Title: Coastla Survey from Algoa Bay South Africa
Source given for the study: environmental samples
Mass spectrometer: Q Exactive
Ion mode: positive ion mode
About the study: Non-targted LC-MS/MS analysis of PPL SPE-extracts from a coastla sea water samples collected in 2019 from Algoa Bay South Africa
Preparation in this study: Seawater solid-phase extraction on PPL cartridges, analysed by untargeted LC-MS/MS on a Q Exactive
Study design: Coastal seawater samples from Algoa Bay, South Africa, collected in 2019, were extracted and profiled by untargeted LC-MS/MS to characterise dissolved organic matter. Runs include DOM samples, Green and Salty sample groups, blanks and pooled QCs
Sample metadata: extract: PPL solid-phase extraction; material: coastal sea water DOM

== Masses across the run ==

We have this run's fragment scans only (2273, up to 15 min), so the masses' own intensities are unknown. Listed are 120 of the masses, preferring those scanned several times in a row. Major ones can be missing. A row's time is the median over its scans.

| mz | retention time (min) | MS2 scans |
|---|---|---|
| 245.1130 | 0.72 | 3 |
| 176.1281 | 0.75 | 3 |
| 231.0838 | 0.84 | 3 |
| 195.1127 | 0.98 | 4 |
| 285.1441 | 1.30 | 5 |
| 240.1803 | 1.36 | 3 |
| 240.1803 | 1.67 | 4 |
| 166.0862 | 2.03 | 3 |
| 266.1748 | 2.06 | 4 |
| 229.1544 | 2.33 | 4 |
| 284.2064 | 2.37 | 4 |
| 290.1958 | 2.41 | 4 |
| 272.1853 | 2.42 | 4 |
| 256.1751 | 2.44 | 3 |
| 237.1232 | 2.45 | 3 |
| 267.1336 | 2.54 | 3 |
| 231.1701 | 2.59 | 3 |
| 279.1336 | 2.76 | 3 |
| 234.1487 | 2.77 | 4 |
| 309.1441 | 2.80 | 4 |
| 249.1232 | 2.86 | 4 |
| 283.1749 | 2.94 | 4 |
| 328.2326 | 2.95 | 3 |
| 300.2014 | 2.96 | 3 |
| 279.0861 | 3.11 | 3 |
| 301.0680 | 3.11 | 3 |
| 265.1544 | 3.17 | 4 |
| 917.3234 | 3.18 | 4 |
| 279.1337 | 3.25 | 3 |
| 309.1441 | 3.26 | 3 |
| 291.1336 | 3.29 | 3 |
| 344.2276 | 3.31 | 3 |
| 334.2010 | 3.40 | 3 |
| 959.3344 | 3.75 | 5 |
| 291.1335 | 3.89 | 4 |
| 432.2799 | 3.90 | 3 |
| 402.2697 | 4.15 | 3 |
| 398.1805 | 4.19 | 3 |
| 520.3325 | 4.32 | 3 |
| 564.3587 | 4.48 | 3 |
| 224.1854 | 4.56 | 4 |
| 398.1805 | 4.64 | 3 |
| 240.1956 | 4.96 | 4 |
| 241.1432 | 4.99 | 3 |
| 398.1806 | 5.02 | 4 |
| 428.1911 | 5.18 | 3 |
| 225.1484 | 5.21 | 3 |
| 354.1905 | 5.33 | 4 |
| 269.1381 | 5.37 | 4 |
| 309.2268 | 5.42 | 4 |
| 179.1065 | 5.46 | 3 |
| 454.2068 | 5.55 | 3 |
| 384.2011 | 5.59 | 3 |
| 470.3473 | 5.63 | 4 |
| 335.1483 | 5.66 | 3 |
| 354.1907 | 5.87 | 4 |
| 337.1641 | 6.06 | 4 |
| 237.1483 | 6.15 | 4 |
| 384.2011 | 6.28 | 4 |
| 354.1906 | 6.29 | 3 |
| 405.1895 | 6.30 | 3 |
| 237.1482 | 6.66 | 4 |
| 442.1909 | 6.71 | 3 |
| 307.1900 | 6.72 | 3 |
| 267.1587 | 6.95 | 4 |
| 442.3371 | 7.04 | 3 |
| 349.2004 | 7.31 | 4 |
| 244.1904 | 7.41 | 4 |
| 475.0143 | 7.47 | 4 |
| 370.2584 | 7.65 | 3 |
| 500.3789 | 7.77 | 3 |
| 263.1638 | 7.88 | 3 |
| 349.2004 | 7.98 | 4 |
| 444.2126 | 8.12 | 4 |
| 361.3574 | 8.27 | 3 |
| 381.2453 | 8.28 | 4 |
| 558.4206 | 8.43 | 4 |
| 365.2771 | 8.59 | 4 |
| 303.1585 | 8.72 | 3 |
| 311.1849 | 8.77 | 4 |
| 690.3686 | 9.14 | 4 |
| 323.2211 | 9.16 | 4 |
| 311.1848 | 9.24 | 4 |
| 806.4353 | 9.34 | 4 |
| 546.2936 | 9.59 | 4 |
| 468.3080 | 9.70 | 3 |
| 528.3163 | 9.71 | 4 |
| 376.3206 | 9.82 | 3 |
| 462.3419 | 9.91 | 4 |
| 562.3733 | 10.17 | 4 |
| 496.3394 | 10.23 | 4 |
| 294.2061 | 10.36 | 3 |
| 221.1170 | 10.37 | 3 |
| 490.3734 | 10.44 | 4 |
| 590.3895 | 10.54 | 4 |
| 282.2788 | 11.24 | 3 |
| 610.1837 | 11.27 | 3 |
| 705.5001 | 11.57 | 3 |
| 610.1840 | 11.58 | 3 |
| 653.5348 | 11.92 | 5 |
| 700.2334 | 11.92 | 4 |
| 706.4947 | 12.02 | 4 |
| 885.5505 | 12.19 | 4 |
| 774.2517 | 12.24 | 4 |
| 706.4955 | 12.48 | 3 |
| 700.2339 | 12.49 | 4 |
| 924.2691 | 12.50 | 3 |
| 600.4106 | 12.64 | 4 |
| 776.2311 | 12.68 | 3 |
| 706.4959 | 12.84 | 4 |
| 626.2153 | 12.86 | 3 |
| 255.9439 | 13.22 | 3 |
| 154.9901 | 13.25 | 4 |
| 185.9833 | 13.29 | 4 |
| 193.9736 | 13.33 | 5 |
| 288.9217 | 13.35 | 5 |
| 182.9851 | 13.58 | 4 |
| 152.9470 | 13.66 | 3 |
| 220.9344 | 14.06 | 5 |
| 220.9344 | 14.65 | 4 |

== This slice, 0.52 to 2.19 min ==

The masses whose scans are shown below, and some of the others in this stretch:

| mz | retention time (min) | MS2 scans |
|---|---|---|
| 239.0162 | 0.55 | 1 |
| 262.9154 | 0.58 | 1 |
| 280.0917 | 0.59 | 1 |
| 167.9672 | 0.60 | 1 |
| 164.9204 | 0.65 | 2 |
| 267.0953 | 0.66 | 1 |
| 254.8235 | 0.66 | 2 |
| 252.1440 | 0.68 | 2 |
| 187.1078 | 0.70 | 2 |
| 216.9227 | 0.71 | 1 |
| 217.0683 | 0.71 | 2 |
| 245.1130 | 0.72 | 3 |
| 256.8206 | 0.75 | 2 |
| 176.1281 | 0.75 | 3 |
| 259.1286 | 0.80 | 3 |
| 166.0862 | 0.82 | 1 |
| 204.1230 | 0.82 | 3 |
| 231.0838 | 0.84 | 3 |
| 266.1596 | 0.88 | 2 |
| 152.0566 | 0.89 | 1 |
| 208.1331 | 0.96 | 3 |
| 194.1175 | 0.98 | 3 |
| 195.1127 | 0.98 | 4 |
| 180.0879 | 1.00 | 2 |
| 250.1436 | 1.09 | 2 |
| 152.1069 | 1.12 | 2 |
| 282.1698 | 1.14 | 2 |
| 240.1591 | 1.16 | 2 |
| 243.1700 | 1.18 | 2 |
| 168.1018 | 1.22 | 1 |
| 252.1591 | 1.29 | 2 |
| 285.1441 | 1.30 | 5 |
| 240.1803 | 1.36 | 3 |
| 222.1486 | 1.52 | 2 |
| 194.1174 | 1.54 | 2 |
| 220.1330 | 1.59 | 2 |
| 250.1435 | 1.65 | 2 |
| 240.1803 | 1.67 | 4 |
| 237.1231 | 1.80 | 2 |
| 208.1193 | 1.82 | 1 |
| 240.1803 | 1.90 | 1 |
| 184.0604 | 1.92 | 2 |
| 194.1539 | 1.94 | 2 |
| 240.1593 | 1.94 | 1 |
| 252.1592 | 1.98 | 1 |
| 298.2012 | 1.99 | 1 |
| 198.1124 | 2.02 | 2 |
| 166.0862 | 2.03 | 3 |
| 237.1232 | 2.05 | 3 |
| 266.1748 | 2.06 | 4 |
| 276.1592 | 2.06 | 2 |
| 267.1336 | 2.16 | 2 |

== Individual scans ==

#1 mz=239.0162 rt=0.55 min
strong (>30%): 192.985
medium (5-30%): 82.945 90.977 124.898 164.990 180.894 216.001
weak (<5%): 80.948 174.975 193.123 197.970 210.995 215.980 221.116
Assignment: Reads as inorganic or metal-containing ion.

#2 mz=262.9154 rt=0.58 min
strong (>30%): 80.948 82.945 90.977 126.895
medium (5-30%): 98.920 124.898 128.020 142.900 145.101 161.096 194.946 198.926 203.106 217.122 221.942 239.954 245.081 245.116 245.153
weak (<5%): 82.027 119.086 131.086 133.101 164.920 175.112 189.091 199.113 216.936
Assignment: Reads as inorganic or metal-containing ion.

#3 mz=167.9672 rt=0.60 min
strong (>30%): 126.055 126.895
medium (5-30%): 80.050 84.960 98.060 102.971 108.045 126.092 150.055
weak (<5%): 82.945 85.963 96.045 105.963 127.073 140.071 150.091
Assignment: Unknown.

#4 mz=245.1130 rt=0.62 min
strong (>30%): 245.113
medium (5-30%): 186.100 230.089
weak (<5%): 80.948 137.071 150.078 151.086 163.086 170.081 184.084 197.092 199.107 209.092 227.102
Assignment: [M+H]+ of C10H16N2O5, probably Palythine, COC1=C(NCC(=O)O)CC(O)(CO)CC1=N. Likely class: Carboxylic acids and derivatives.
Peaks:
- 245.113 C10H17N2O5+ (precursor)
- 230.089 C9H14N2O5+•
- 227.102 C10H15N2O4+ loss of H2O
- 209.092 C10H13N2O3+ loss of 2 H2O
- 199.107 C9H15N2O3+ loss of CH2O2
- 197.092 C9H13N2O3+ loss of CH4O2
- 151.086 C8H11N2O+ loss of C2H6O4
- 137.071 C7H9N2O+ loss of C3H8O4
Chance of each structure for C10H16N2O5 [M+H]+:
- Palythine, COC1=C(NCC(=O)O)CC(O)(CO)CC1=N: 79%
- other: 21%

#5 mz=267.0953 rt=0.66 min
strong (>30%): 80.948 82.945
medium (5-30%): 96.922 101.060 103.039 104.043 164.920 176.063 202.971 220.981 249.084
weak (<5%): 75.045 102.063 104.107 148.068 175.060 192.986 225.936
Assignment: Comes out with scan 4, and the two masses fit one molecule, C10H16N2O5, as [M+H]+ there and [M+Na]+ here. Going by this scan only: Fragments with one fitting formula: 103.039 C4H7O3+, 101.060 C5H9O2+.

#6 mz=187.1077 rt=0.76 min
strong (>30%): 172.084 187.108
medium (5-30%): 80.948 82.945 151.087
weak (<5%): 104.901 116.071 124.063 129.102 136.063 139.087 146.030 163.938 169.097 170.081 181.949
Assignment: Ion formula probably C8H15N2O3+.
Peaks:
- 187.108 C8H15N2O3+ (precursor)
- 169.097 C8H13N2O2+ loss of H2O
- 151.087 C8H11N2O+ loss of 2 H2O
- 139.087 C7H11N2O+ loss of CH4O2
- 136.063 C7H8N2O+•
- 129.102 C6H13N2O+ loss of C2H2O2
- 116.071 C5H10NO2+ loss of C3H5NO

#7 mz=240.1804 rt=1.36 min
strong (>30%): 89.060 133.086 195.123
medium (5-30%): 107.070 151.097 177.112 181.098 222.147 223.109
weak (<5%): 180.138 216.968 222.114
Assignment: Ion C10H26NO5+, likely [M+NH4]+ of C10H22O5; structure open. Likely class: Organooxygen compounds.
Peaks:
- 195.123 C8H19O5+ loss of C2H7N
- 177.112 C8H17O4+
- 151.097 C6H15O4+ loss of C4H11NO
- 107.070 C4H11O3+ loss of C6H15NO2
- 89.060 C4H9O2+
Chance of each structure for C10H22O5 [M+NH4]+:
- 3,6,9,12-Tetraoxatetradecan-1-ol, CCOCCOCCOCCOCCO: 43%
- other: 57%

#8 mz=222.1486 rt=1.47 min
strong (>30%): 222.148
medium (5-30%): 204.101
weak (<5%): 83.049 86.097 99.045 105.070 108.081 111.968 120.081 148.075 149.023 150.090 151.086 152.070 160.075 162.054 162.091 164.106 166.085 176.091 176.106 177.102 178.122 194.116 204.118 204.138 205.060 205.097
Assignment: Ion formula probably C13H20NO2+.

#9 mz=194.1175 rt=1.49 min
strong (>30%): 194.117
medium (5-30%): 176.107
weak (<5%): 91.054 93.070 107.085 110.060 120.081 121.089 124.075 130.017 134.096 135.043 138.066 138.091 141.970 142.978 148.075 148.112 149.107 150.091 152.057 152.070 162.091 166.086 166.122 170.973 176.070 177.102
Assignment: Composition C11H16NO2+; not identified further.
Peaks:
- 194.117 C11H16NO2+ (precursor)
- 176.107 C11H14NO+ loss of H2O
- 162.091 C10H12NO+ loss of CH4O
- 152.070 C8H10NO2+ loss of C3H6
- 150.091 C9H12NO+ loss of C2H4O
- 148.112 C10H14N+ loss of CH2O2
- 138.091 C8H12NO+ loss of C3H4O
- 135.043 C8H7O2+ loss of C3H9N
- 121.089 C8H11N+•
- 120.081 C8H10N+ loss of C3H6O2
- 110.060 C6H8NO+ loss of C5H8O
- 107.085 C8H11+ loss of C3H5NO2
- 93.070 C7H9+ loss of C4H7NO2
- 91.054 C7H7+ loss of C4H9NO2

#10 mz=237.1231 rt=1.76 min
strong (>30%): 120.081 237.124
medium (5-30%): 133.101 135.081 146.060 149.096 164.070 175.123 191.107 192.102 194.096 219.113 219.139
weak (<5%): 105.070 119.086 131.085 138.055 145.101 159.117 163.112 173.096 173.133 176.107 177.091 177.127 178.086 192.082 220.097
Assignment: Composition C12H17N2O3+; not identified further.
Peaks:
- 237.124 C12H17N2O3+ (precursor)
- 220.097 C12H14NO3+ loss of NH3
- 219.113 C12H15N2O2+ loss of H2O
- 192.102 C11H14NO2+ loss of CH3NO
- 178.086 C10H12NO2+ loss of C2H5NO
- 177.091 C11H13O2+ loss of CH4N2O
- 176.107 C11H14NO+ loss of CH3NO2
- 175.123 C11H15N2+ loss of CH2O3
- 164.070 C9H10NO2+ loss of C3H7NO
- 163.112 C11H15O+ loss of CH2N2O2
- 149.096 C10H13O+ loss of C2H4N2O2
- 146.060 C9H8NO+ loss of C3H9NO2
- 145.101 C11H13+ loss of CH4N2O3
- 138.055 C7H8NO2+ loss of C5H9NO
- 135.081 C9H11O+ loss of C3H6N2O2
- 133.101 C10H13+ loss of C2H4N2O3
- 131.085 C10H11+ loss of C2H6N2O3
- 120.081 C8H10N+ loss of C4H7NO3
- 119.086 C9H11+ loss of C3H6N2O3
- 105.070 C8H9+ loss of C4H8N2O3

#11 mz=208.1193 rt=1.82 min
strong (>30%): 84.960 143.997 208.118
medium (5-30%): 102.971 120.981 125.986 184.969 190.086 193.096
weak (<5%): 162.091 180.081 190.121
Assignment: Ion formula probably C9H14N5O+. This spectrum alone may not be enough to confirm it. Some main peaks are unassigned, so the spectrum may be mixed.

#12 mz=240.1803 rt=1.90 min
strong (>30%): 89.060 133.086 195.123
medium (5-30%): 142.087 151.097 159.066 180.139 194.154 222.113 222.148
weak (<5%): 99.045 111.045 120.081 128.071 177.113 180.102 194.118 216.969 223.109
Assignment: Ion C10H26NO5+, likely [M+NH4]+ of C10H22O5; structure open. Likely class: Organooxygen compounds.
Peaks:
- 195.123 C8H19O5+ loss of C2H7N
- 151.097 C6H15O4+ loss of C4H11NO
- 111.045 C6H7O2+
- 99.045 C5H7O2+
- 89.060 C4H9O2+
Chance of each structure for C10H22O5 [M+NH4]+:
- 3,6,9,12-Tetraoxatetradecan-1-ol, CCOCCOCCOCCOCCO: 43%
- other: 57%

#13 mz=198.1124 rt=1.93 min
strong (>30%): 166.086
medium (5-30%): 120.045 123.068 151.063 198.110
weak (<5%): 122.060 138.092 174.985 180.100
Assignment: Ion C10H16NO3+, likely [M+H]+ of C10H15NO3; structure open.
Peaks:
- 166.086 C9H12NO2+ loss of CH4O
- 151.063 C8H9NO2+•
- 122.060 C7H8NO+ loss of C3H8O2
- 120.045 C7H6NO+

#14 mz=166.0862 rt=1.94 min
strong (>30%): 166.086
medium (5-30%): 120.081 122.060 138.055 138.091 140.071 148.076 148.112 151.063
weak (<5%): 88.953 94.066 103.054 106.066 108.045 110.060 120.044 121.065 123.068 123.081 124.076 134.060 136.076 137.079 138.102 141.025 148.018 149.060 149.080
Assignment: Composition C9H12NO2+; not identified further.
Peaks:
- 166.086 C9H12NO2+ (precursor)
- 151.063 C8H9NO2+•
- 149.060 C9H9O2+ loss of NH3
- 148.076 C9H10NO+ loss of H2O
- 140.071 C7H10NO2+ loss of C2H2
- 138.091 C8H12NO+ loss of CO
- 138.055 C7H8NO2+ loss of C2H4
- 136.076 C8H10NO+ loss of CH2O
- 134.060 C8H8NO+ loss of CH4O
- 124.076 C7H10NO+ loss of C2H2O
- 123.081 C8H11O+ loss of HNCO
- 123.068 C7H9NO+•
- 122.060 C7H8NO+ loss of C2H4O
- 121.065 C8H9O+ loss of CH3NO
- 120.081 C8H10N+ loss of CH2O2
- 120.044 C7H6NO+ loss of C2H6O
- 110.060 C6H8NO+ loss of C3H4O
- 108.045 C6H6NO+ loss of C3H6O
- 106.066 C7H8N+ loss of C2H4O2
- 103.054 C8H7+ loss of CH5NO2
- 94.066 C6H8N+ loss of C3H4O2

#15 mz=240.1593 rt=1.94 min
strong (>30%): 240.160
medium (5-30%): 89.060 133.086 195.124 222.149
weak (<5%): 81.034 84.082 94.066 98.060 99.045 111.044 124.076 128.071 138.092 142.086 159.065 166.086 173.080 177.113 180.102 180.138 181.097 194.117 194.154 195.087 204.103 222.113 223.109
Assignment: Ion formula probably C13H22NO3+. Another ion of the same compound would help confirm this.
Peaks:
- 240.160 C13H22NO3+ (precursor)
- 222.149 C13H20NO2+ loss of H2O
- 194.154 C12H20NO+ loss of CH2O2
- 194.117 C11H16NO2+ loss of C2H6O
- 180.138 C11H18NO+ loss of C2H4O2
- 180.102 C10H14NO2+ loss of C3H8O
- 166.086 C9H12NO2+ loss of C4H10O
- 142.086 C7H12NO2+ loss of C6H10O
- 138.092 C8H12NO+ loss of C5H10O2
- 128.071 C6H10NO2+ loss of C7H12O
- 124.076 C7H10NO+ loss of C6H12O2
- 111.044 C6H7O2+ loss of C7H15NO
- 99.045 C5H7O2+ loss of C8H15NO
- 98.060 C5H8NO+ loss of C8H14O2
- 94.066 C6H8N+ loss of C7H14O3
- 84.082 C5H10N+ loss of C8H12O3
- 81.034 C5H5O+ loss of C8H17NO2

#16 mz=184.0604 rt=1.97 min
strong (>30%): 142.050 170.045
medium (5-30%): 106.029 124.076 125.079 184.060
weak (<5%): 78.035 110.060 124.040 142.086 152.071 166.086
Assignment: Ion C8H10NO4+, likely [M+H]+ of C8H9NO4; structure open.
Peaks:
- 184.060 C8H10NO4+ (precursor)
- 170.045 C7H8NO4+ loss of CH2
- 142.050 C6H8NO3+ loss of C2H2O
- 124.040 C6H6NO2+ loss of C2H4O2
- 106.029 C6H4NO+ loss of C2H6O3
- 78.035 C5H4N+ loss of C3H6O4
Chance of each structure for C8H9NO4 [M+H]+:
- methyl 5-(dihydroxymethyl)pyridine-2-carboxylate, COC(=O)c1ccc(C(O)O)cn1: 16%
- other: 84%

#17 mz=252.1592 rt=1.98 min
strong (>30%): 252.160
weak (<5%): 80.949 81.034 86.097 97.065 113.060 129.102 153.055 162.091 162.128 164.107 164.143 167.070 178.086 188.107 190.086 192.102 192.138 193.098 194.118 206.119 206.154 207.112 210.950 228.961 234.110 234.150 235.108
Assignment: Ion formula probably C14H22NO3+.
Peaks:
- 252.160 C14H22NO3+ (precursor)
- 234.150 C14H20NO2+ loss of H2O
- 206.154 C13H20NO+ loss of CH2O2
- 206.119 C12H16NO2+ loss of C2H6O
- 194.118 C11H16NO2+ loss of C3H6O
- 192.138 C12H18NO+ loss of C2H4O2
- 192.102 C11H14NO2+ loss of C3H8O
- 190.086 C11H12NO2+
- 188.107 C12H14NO+
- 178.086 C10H12NO2+ loss of C4H10O
- 167.070 C9H11O3+ loss of C5H11N
- 164.143 C11H18N+ loss of C3H4O3
- 164.107 C10H14NO+ loss of C4H8O2
- 162.128 C11H16N+ loss of C3H6O3
- 162.091 C10H12NO+ loss of C4H10O2
- 153.055 C8H9O3+ loss of C6H13N
- 113.060 C6H9O2+ loss of C8H13NO
- 97.065 C6H9O+ loss of C8H13NO2
- 86.097 C5H12N+ loss of C9H10O3
- 81.034 C5H5O+ loss of C9H17NO2

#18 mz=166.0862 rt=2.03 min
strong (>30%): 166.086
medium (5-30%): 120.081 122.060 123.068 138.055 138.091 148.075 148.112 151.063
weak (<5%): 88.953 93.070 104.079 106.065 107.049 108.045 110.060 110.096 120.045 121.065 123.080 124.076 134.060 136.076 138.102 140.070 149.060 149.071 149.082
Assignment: Ion C9H12NO2+, likely [M+H]+ of C9H11NO2; structure open.
Peaks:
- 166.086 C9H12NO2+ (precursor)
- 151.063 C8H9NO2+•
- 149.060 C9H9O2+ loss of NH3
- 148.075 C9H10NO+ loss of H2O
- 140.070 C7H10NO2+ loss of C2H2
- 138.091 C8H12NO+ loss of CO
- 138.055 C7H8NO2+ loss of C2H4
- 136.076 C8H10NO+ loss of CH2O
- 134.060 C8H8NO+ loss of CH4O
- 124.076 C7H10NO+ loss of C2H2O
- 123.080 C8H11O+ loss of HNCO
- 123.068 C7H9NO+•
- 122.060 C7H8NO+ loss of C2H4O
- 121.065 C8H9O+ loss of CH3NO
- 120.081 C8H10N+ loss of CH2O2
- 120.045 C7H6NO+ loss of C2H6O
- 110.096 C7H12N+ loss of C2O2
- 110.060 C6H8NO+ loss of C3H4O
- 108.045 C6H6NO+ loss of C3H6O
- 107.049 C7H7O+ loss of C2H5NO
- 106.065 C7H8N+ loss of C2H4O2
- 93.070 C7H9+ loss of C2H3NO2
Chance of each structure for C9H11NO2 [M+H]+:
- Methacetin, COc1ccc(NC(C)=O)cc1: 12%
- other: 88%

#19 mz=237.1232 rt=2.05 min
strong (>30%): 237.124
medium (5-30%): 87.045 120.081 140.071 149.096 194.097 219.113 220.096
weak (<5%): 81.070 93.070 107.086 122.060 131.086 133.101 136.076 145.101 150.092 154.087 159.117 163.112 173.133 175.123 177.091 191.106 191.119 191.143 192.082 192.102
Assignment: Composition C12H17N2O3+; not identified further.
Peaks:
- 237.124 C12H17N2O3+ (precursor)
- 219.113 C12H15N2O2+ loss of H2O
- 192.102 C11H14NO2+ loss of CH3NO
- 191.119 C11H15N2O+ loss of CH2O2
- 177.091 C11H13O2+ loss of CH4N2O
- 175.123 C11H15N2+ loss of CH2O3
- 163.112 C11H15O+ loss of CH2N2O2
- 154.087 C8H12NO2+ loss of C4H5NO
- 150.092 C9H12NO+ loss of C3H5NO2
- 149.096 C10H13O+ loss of C2H4N2O2
- 145.101 C11H13+ loss of CH4N2O3
- 140.071 C7H10NO2+ loss of C5H7NO
- 136.076 C8H10NO+ loss of C4H7NO2
- 133.101 C10H13+ loss of C2H4N2O3
- 131.086 C10H11+ loss of C2H6N2O3
- 122.060 C7H8NO+ loss of C5H9NO2
- 120.081 C8H10N+ loss of C4H7NO3
- 107.086 C8H11+ loss of C4H6N2O3
- 93.070 C7H9+ loss of C5H8N2O3
- 87.045 C4H7O2+ loss of C8H10N2O
- 81.070 C6H9+ loss of C6H8N2O3

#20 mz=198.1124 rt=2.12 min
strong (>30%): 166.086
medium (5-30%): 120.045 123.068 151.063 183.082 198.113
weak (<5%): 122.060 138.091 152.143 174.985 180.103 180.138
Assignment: Composition C10H16NO3+; not identified further.
Peaks:
- 198.113 C10H16NO3+ (precursor)
- 180.103 C10H14NO2+ loss of H2O
- 166.086 C9H12NO2+ loss of CH4O
- 151.063 C8H9NO2+•
- 138.091 C8H12NO+ loss of C2H4O2
- 122.060 C7H8NO+ loss of C3H8O2
- 120.045 C7H6NO+

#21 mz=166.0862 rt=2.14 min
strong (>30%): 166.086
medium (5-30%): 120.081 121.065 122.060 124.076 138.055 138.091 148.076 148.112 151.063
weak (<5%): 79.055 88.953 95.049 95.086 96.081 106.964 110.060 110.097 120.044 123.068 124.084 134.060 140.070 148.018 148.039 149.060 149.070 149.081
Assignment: Composition C9H12NO2+; not identified further.
Peaks:
- 166.086 C9H12NO2+ (precursor)
- 151.063 C8H9NO2+•
- 149.060 C9H9O2+ loss of NH3
- 148.076 C9H10NO+ loss of H2O
- 140.070 C7H10NO2+ loss of C2H2
- 138.091 C8H12NO+ loss of CO
- 138.055 C7H8NO2+ loss of C2H4
- 134.060 C8H8NO+ loss of CH4O
- 124.076 C7H10NO+ loss of C2H2O
- 123.068 C7H9NO+•
- 122.060 C7H8NO+ loss of C2H4O
- 121.065 C8H9O+ loss of CH3NO
- 120.081 C8H10N+ loss of CH2O2
- 120.044 C7H6NO+ loss of C2H6O
- 110.097 C7H12N+ loss of C2O2
- 110.060 C6H8NO+ loss of C3H4O
- 96.081 C6H10N+ loss of C3H2O2
- 95.086 C7H11+ loss of C2HNO2
- 95.049 C6H7O+ loss of C3H5NO
- 79.055 C6H7+ loss of C3H5NO2

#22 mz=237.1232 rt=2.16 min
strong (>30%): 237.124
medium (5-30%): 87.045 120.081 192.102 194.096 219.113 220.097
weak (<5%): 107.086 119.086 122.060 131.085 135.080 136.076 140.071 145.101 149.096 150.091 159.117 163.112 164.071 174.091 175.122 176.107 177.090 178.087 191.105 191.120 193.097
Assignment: Composition C12H17N2O3+; not identified further.
Peaks:
- 237.124 C12H17N2O3+ (precursor)
- 220.097 C12H14NO3+ loss of NH3
- 219.113 C12H15N2O2+ loss of H2O
- 193.097 C10H13N2O2+ loss of C2H4O
- 192.102 C11H14NO2+ loss of CH3NO
- 178.087 C10H12NO2+ loss of C2H5NO
- 177.090 C11H13O2+ loss of CH4N2O
- 176.107 C11H14NO+ loss of CH3NO2
- 174.091 C11H12NO+ loss of CH5NO2
- 164.071 C9H10NO2+ loss of C3H7NO
- 163.112 C11H15O+ loss of CH2N2O2
- 150.091 C9H12NO+ loss of C3H5NO2
- 149.096 C10H13O+ loss of C2H4N2O2
- 145.101 C11H13+ loss of CH4N2O3
- 140.071 C7H10NO2+ loss of C5H7NO
- 136.076 C8H10NO+ loss of C4H7NO2
- 135.080 C9H11O+ loss of C3H6N2O2
- 131.085 C10H11+ loss of C2H6N2O3
- 122.060 C7H8NO+ loss of C5H9NO2
- 120.081 C8H10N+ loss of C4H7NO3
- 119.086 C9H11+ loss of C3H6N2O3
- 107.086 C8H11+ loss of C4H6N2O3
- 87.045 C4H7O2+ loss of C8H10N2O

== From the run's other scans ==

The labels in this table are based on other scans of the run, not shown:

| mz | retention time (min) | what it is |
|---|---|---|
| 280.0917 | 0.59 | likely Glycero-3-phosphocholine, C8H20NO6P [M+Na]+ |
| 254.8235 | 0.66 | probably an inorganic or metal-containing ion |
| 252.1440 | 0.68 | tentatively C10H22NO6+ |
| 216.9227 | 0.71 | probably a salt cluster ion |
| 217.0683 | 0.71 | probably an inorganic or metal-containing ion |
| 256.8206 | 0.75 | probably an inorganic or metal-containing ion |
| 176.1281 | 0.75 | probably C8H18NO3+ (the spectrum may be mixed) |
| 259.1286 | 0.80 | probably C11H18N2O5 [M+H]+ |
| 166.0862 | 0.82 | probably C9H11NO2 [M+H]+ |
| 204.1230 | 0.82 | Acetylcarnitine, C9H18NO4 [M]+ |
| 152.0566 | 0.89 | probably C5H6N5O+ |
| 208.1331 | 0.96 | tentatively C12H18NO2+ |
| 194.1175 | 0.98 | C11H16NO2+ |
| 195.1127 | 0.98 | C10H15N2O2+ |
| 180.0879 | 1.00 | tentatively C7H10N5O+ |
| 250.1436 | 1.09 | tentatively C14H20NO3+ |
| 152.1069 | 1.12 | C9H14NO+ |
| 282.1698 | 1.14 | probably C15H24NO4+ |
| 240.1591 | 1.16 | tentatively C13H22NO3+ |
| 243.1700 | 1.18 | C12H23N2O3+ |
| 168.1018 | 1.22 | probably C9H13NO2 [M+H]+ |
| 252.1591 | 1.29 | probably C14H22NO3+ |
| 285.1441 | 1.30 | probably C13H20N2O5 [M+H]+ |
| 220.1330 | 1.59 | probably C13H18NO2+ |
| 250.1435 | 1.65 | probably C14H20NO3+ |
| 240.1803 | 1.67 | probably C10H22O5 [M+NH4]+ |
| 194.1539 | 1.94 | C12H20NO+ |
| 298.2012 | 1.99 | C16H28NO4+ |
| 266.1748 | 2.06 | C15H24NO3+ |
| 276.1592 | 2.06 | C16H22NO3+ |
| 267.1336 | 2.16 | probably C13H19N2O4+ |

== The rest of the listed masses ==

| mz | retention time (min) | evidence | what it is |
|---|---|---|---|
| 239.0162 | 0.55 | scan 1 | probably an inorganic or metal-containing ion |
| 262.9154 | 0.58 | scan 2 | probably an inorganic or metal-containing ion |
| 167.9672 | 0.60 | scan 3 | unknown |
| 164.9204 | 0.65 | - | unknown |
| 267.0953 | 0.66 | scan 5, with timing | probably [M+Na]+ of the molecule that gives 245.1130 (likely Palythine) |
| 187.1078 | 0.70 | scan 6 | tentatively C8H15N2O3+ |
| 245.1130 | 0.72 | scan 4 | likely Palythine, C10H16N2O5 [M+H]+ |
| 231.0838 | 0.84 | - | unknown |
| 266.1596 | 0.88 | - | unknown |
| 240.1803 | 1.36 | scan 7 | probably C10H22O5 [M+NH4]+ |
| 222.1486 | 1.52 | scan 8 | tentatively C13H20NO2+ |
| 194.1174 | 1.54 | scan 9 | C11H16NO2+ |
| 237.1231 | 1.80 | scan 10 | C12H17N2O3+ |
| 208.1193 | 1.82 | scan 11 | tentatively C9H14N5O+ (the spectrum may be mixed) |
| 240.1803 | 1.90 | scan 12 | probably C10H22O5 [M+NH4]+ |
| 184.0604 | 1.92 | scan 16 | probably C8H9NO4 [M+H]+ |
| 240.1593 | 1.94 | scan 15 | tentatively C13H22NO3+ |
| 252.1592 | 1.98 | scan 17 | tentatively C14H22NO3+ |
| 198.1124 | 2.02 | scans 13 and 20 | probably C10H15NO3 [M+H]+ |
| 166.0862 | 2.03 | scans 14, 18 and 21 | probably C9H11NO2 [M+H]+ |
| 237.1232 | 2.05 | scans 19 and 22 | C12H17N2O3+ |

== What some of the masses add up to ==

- At 0.72 min, 2 masses probably come from one molecule, likely Palythine (C10H16N2O5): 245.1130 [M+H]+ and 267.0953 [M+Na]+.